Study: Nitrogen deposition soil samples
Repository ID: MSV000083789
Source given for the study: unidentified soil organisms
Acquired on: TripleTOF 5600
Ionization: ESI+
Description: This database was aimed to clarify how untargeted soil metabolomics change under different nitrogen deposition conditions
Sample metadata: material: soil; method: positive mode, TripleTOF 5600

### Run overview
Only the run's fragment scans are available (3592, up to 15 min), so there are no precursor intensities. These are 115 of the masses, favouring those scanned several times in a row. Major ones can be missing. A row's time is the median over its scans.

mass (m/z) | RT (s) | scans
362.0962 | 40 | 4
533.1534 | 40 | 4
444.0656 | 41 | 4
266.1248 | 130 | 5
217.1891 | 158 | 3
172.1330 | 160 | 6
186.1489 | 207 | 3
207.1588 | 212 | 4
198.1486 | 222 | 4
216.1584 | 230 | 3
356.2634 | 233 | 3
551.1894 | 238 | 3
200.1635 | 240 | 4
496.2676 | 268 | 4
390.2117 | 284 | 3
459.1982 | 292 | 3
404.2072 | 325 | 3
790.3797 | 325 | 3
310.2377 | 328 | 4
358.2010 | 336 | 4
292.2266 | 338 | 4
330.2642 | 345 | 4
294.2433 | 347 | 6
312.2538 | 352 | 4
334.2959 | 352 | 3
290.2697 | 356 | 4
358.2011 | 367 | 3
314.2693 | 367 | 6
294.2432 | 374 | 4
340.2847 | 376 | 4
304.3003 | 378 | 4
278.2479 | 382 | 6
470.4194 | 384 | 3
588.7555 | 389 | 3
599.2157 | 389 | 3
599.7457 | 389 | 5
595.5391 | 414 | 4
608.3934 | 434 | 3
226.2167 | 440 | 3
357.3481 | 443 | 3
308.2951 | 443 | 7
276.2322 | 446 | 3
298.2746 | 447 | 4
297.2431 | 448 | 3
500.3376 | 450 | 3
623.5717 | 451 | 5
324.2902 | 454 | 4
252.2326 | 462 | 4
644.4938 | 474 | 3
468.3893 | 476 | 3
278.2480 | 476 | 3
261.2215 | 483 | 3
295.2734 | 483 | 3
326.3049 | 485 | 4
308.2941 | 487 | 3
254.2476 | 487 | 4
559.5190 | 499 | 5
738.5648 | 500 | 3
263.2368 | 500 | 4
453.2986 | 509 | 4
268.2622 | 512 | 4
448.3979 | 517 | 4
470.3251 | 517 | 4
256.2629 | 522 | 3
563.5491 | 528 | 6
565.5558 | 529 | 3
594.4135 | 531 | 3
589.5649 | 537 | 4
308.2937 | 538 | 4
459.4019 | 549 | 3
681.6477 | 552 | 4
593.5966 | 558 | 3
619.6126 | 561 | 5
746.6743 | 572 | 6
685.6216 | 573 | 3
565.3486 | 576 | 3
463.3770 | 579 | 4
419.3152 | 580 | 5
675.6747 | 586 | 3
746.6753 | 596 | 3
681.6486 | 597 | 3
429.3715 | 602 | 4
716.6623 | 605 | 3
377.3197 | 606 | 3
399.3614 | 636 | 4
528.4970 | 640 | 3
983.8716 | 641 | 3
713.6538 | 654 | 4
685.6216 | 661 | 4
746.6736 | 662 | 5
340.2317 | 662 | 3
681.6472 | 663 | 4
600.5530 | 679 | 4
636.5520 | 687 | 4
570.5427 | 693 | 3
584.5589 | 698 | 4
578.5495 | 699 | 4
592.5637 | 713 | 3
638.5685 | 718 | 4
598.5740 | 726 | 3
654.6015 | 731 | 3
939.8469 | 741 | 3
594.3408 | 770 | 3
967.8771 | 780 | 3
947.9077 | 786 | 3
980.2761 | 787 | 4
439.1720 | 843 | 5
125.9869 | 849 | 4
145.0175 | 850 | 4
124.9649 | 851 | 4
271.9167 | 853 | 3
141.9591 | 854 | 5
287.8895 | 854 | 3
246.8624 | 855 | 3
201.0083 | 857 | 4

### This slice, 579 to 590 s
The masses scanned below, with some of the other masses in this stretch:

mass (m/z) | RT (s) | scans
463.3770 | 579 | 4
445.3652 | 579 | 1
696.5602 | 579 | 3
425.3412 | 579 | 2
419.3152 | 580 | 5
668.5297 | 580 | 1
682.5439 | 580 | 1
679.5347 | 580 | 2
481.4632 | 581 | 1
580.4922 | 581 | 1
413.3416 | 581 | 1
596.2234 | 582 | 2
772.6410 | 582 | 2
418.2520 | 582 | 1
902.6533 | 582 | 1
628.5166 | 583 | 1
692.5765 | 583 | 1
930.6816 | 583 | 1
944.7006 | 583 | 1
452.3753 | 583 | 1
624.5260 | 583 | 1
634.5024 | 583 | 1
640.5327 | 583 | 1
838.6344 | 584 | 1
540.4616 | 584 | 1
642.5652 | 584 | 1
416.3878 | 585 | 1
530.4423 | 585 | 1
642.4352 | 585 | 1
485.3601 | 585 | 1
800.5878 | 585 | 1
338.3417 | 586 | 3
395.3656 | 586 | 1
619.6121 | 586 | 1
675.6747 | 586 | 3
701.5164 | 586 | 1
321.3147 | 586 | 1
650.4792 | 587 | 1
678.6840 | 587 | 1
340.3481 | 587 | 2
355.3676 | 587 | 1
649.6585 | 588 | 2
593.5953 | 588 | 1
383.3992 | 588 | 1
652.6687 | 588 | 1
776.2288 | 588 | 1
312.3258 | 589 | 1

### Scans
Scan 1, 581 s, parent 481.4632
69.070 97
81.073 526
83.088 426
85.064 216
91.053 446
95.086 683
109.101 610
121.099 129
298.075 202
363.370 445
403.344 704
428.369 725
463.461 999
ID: By mass alone: 95.086 C7H11+, 69.070 C5H9+.

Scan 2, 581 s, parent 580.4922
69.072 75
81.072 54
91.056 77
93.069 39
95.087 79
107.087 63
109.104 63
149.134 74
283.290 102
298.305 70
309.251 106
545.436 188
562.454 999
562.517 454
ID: Ion formula probably C35H66NO5+. This ion alone may not settle the call. Estimated probability 0.76.

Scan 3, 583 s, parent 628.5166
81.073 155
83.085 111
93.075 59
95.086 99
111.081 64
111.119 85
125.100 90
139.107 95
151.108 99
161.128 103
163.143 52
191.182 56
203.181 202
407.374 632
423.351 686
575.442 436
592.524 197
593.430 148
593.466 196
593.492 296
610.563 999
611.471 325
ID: By mass alone: 163.143 C7H19N2O2+, 95.086 C7H11+, 83.085 C6H11+.

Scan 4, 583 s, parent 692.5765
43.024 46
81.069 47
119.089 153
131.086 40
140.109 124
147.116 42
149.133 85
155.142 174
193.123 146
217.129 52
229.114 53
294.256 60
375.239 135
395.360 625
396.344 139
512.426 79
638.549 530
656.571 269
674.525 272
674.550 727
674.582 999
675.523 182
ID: Mass differences fit 3 H2O to 638.549. By mass alone: 149.133 C11H17+.

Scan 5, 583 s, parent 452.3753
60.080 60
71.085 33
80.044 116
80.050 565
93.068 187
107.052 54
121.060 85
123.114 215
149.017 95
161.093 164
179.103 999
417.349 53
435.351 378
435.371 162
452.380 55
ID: Mass differences fit NH3 to 435.351. Ion formula probably C27H50NO4+. This ion alone may not settle the call. Some main peaks are unassigned, so the spectrum may be mixed.

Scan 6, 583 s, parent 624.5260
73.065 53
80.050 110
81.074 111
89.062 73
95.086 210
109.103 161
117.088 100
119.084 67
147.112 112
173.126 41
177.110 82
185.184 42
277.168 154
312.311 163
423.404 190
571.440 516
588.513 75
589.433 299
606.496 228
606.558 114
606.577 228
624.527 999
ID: By mass alone: 95.086 C7H11+, 80.050 C5H6N+.

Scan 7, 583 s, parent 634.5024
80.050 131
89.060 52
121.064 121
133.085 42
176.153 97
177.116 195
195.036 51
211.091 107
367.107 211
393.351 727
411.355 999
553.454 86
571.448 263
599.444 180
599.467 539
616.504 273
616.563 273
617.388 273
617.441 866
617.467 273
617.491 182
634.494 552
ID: Mass differences fit H2O + NH3 to 599.467. By mass alone: 89.060 C4H9O2+, 80.050 C5H6N+.

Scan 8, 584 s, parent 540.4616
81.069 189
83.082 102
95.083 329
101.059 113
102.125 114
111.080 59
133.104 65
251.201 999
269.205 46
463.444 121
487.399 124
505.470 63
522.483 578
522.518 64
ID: Assigned ions: 251.201 C16H27O2+, 81.069 C6H9+. Ion formula probably C32H62NO5+.

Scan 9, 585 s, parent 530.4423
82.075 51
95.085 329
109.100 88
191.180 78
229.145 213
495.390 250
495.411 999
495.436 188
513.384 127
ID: Ion formula C30H60NO6+; adduct and structure open. This scan alone may not settle the call.

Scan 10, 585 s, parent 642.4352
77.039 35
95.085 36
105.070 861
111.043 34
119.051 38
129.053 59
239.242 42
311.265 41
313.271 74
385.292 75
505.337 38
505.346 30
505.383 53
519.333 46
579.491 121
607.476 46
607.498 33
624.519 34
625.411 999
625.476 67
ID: Mass differences fit NH3 to 625.411. Peaks explained: 625.411 C38H57O7+, 105.070 C8H9+. Ion formula probably C38H60NO7+. Estimated probability 0.51.

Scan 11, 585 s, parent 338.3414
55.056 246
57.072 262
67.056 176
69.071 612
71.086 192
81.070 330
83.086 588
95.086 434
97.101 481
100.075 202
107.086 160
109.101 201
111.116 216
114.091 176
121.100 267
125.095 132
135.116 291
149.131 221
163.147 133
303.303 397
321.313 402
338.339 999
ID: Assigned ions: 321.313 C22H41O+, 303.303 C22H39+, 97.101 C7H13+, 95.086 C7H11+, 83.086 C6H11+, 69.071 C5H9+. Ion formula C22H44NO+; adduct and structure open. Estimated probability 1.00. Class: Fatty Acyls.

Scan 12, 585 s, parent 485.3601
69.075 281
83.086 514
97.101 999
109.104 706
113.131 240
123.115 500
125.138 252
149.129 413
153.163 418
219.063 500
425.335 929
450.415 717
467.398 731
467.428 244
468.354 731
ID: Ion formula probably C29H50NaO4+. This ion alone may not settle the call.

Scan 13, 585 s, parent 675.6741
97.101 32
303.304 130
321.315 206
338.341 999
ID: Assigned ions: 338.341 C22H44NO+, 321.315 C22H41O+, 303.304 C22H39+. Ion formula C44H87N2O2+; adduct and structure open. Estimated probability 0.98.

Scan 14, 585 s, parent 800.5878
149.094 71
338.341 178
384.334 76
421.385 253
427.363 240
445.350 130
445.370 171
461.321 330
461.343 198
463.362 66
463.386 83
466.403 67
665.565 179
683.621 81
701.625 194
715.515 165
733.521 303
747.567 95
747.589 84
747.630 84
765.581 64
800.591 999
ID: Unknown.

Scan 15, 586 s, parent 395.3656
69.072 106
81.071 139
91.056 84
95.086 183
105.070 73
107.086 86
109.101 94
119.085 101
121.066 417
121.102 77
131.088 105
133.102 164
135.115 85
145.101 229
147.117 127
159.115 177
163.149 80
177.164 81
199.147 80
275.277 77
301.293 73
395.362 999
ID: By mass alone: 163.149 C12H19+, 133.102 C10H13+, 107.086 C8H11+, 95.086 C7H11+, 81.071 C6H9+.

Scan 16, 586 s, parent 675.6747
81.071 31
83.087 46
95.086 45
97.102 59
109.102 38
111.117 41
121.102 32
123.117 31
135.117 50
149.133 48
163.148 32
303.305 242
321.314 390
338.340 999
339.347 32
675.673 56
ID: Assigned ions: 338.340 C22H44NO+, 321.314 C22H41O+, 303.305 C22H39+, 97.102 C7H13+. Ion formula C44H87N2O2+; adduct and structure open. Estimated probability 0.98.

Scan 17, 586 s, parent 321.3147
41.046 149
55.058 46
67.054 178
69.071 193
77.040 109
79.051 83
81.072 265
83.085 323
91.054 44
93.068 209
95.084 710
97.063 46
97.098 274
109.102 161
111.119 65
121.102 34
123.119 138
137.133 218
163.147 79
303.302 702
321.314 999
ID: Likely formula C22H42O2 ([M+H-H2O]+, ion C22H41O+). Estimated probability 0.88. Class: Fatty Acyls.

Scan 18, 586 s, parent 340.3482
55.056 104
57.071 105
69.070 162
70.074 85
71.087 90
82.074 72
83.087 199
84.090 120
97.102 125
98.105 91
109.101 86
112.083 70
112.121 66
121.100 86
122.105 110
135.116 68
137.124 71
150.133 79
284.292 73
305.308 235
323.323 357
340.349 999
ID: Mass differences fit NH3 to 323.323. Ion formula probably C22H44NO+. What was isolated is the M+2 isotope of that ion.

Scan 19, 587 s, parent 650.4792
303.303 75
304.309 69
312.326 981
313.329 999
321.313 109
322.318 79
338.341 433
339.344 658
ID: Fragments: 338.341 C22H44NO+, 321.313 C22H41O+, 312.326 C20H42NO+, 303.303 C22H39+. Ion formula C34H69NO8P+; adduct and structure open. Some main peaks are unassigned, so the spectrum may be mixed.

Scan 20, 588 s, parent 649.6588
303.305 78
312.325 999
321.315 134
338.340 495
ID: Assigned ions: 338.340 C22H44NO+, 321.315 C22H41O+, 312.325 C20H42NO+. Ion formula probably C42H85N2O2+. Estimated probability 0.62.

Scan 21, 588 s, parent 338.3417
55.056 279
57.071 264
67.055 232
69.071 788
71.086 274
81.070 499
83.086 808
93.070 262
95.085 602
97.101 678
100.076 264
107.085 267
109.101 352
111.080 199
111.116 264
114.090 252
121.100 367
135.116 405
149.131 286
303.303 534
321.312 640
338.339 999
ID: Assigned ions: 321.312 C22H41O+, 303.303 C22H39+, 97.101 C7H13+, 95.085 C7H11+, 83.086 C6H11+, 69.071 C5H9+. Ion formula C22H44NO+; adduct and structure open. Estimated probability 1.00. Class: Fatty Acyls.

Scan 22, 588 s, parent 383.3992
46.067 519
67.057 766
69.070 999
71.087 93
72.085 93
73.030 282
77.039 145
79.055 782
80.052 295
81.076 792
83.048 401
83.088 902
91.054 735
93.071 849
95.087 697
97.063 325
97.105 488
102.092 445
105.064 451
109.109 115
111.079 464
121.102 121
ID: By mass alone: 121.102 C9H13+, 93.071 C7H9+, 79.055 C6H7+, 77.039 C6H5+, 69.070 C5H9+.

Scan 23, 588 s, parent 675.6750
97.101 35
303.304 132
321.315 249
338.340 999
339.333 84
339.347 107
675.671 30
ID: Fragments: 338.340 C22H44NO+, 321.315 C22H41O+, 303.304 C22H39+. Ion formula C44H87N2O2+; adduct and structure open. Estimated probability 0.99. Class: Fatty Acyls.

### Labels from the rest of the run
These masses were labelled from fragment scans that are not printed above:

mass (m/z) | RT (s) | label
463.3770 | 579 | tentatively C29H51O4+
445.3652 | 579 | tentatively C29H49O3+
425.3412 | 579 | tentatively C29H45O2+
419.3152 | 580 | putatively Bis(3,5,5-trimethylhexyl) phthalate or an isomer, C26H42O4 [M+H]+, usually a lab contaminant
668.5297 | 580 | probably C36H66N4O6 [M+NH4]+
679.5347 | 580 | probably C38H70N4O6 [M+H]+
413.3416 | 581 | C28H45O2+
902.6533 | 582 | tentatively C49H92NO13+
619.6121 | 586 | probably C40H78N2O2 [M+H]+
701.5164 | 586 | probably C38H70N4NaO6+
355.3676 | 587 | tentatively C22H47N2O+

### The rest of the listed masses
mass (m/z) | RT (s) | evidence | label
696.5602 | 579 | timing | probably [M+NH4]+ of the molecule that gives 679.5347 (C38H70N4O6)
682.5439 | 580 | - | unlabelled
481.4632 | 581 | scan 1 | unlabelled
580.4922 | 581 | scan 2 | tentatively C35H66NO5+
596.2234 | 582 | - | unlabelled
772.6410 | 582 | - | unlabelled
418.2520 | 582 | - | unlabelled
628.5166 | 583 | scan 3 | unlabelled
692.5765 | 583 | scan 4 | unlabelled
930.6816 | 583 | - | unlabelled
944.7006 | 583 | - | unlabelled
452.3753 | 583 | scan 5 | tentatively C27H50NO4+ (the spectrum may be mixed)
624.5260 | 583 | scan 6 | unlabelled
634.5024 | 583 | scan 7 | unlabelled
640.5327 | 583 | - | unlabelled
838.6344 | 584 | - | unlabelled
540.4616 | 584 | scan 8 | tentatively C32H62NO5+
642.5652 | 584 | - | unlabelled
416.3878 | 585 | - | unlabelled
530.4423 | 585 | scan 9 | probably C30H60NO6+
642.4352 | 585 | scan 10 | tentatively C38H60NO7+
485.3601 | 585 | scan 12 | tentatively C29H50NaO4+
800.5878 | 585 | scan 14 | unlabelled
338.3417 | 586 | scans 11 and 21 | C22H44NO+
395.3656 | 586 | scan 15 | unlabelled
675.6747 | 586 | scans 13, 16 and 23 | C44H87N2O2+
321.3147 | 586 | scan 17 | probably C22H42O2 [M+H-H2O]+
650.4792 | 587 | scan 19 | probably C34H69NO8P+ (the spectrum may be mixed)
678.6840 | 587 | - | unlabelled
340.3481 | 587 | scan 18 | perhaps an isotope peak of C22H44NO+
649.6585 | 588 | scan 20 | tentatively C42H85N2O2+
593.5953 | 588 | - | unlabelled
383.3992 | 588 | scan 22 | unlabelled
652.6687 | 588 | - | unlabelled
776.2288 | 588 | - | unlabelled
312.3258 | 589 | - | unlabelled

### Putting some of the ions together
- At 580 s, 2 masses probably come from one molecule, C38H70N4O6: 679.5347 [M+H]+ and 696.5602 [M+NH4]+.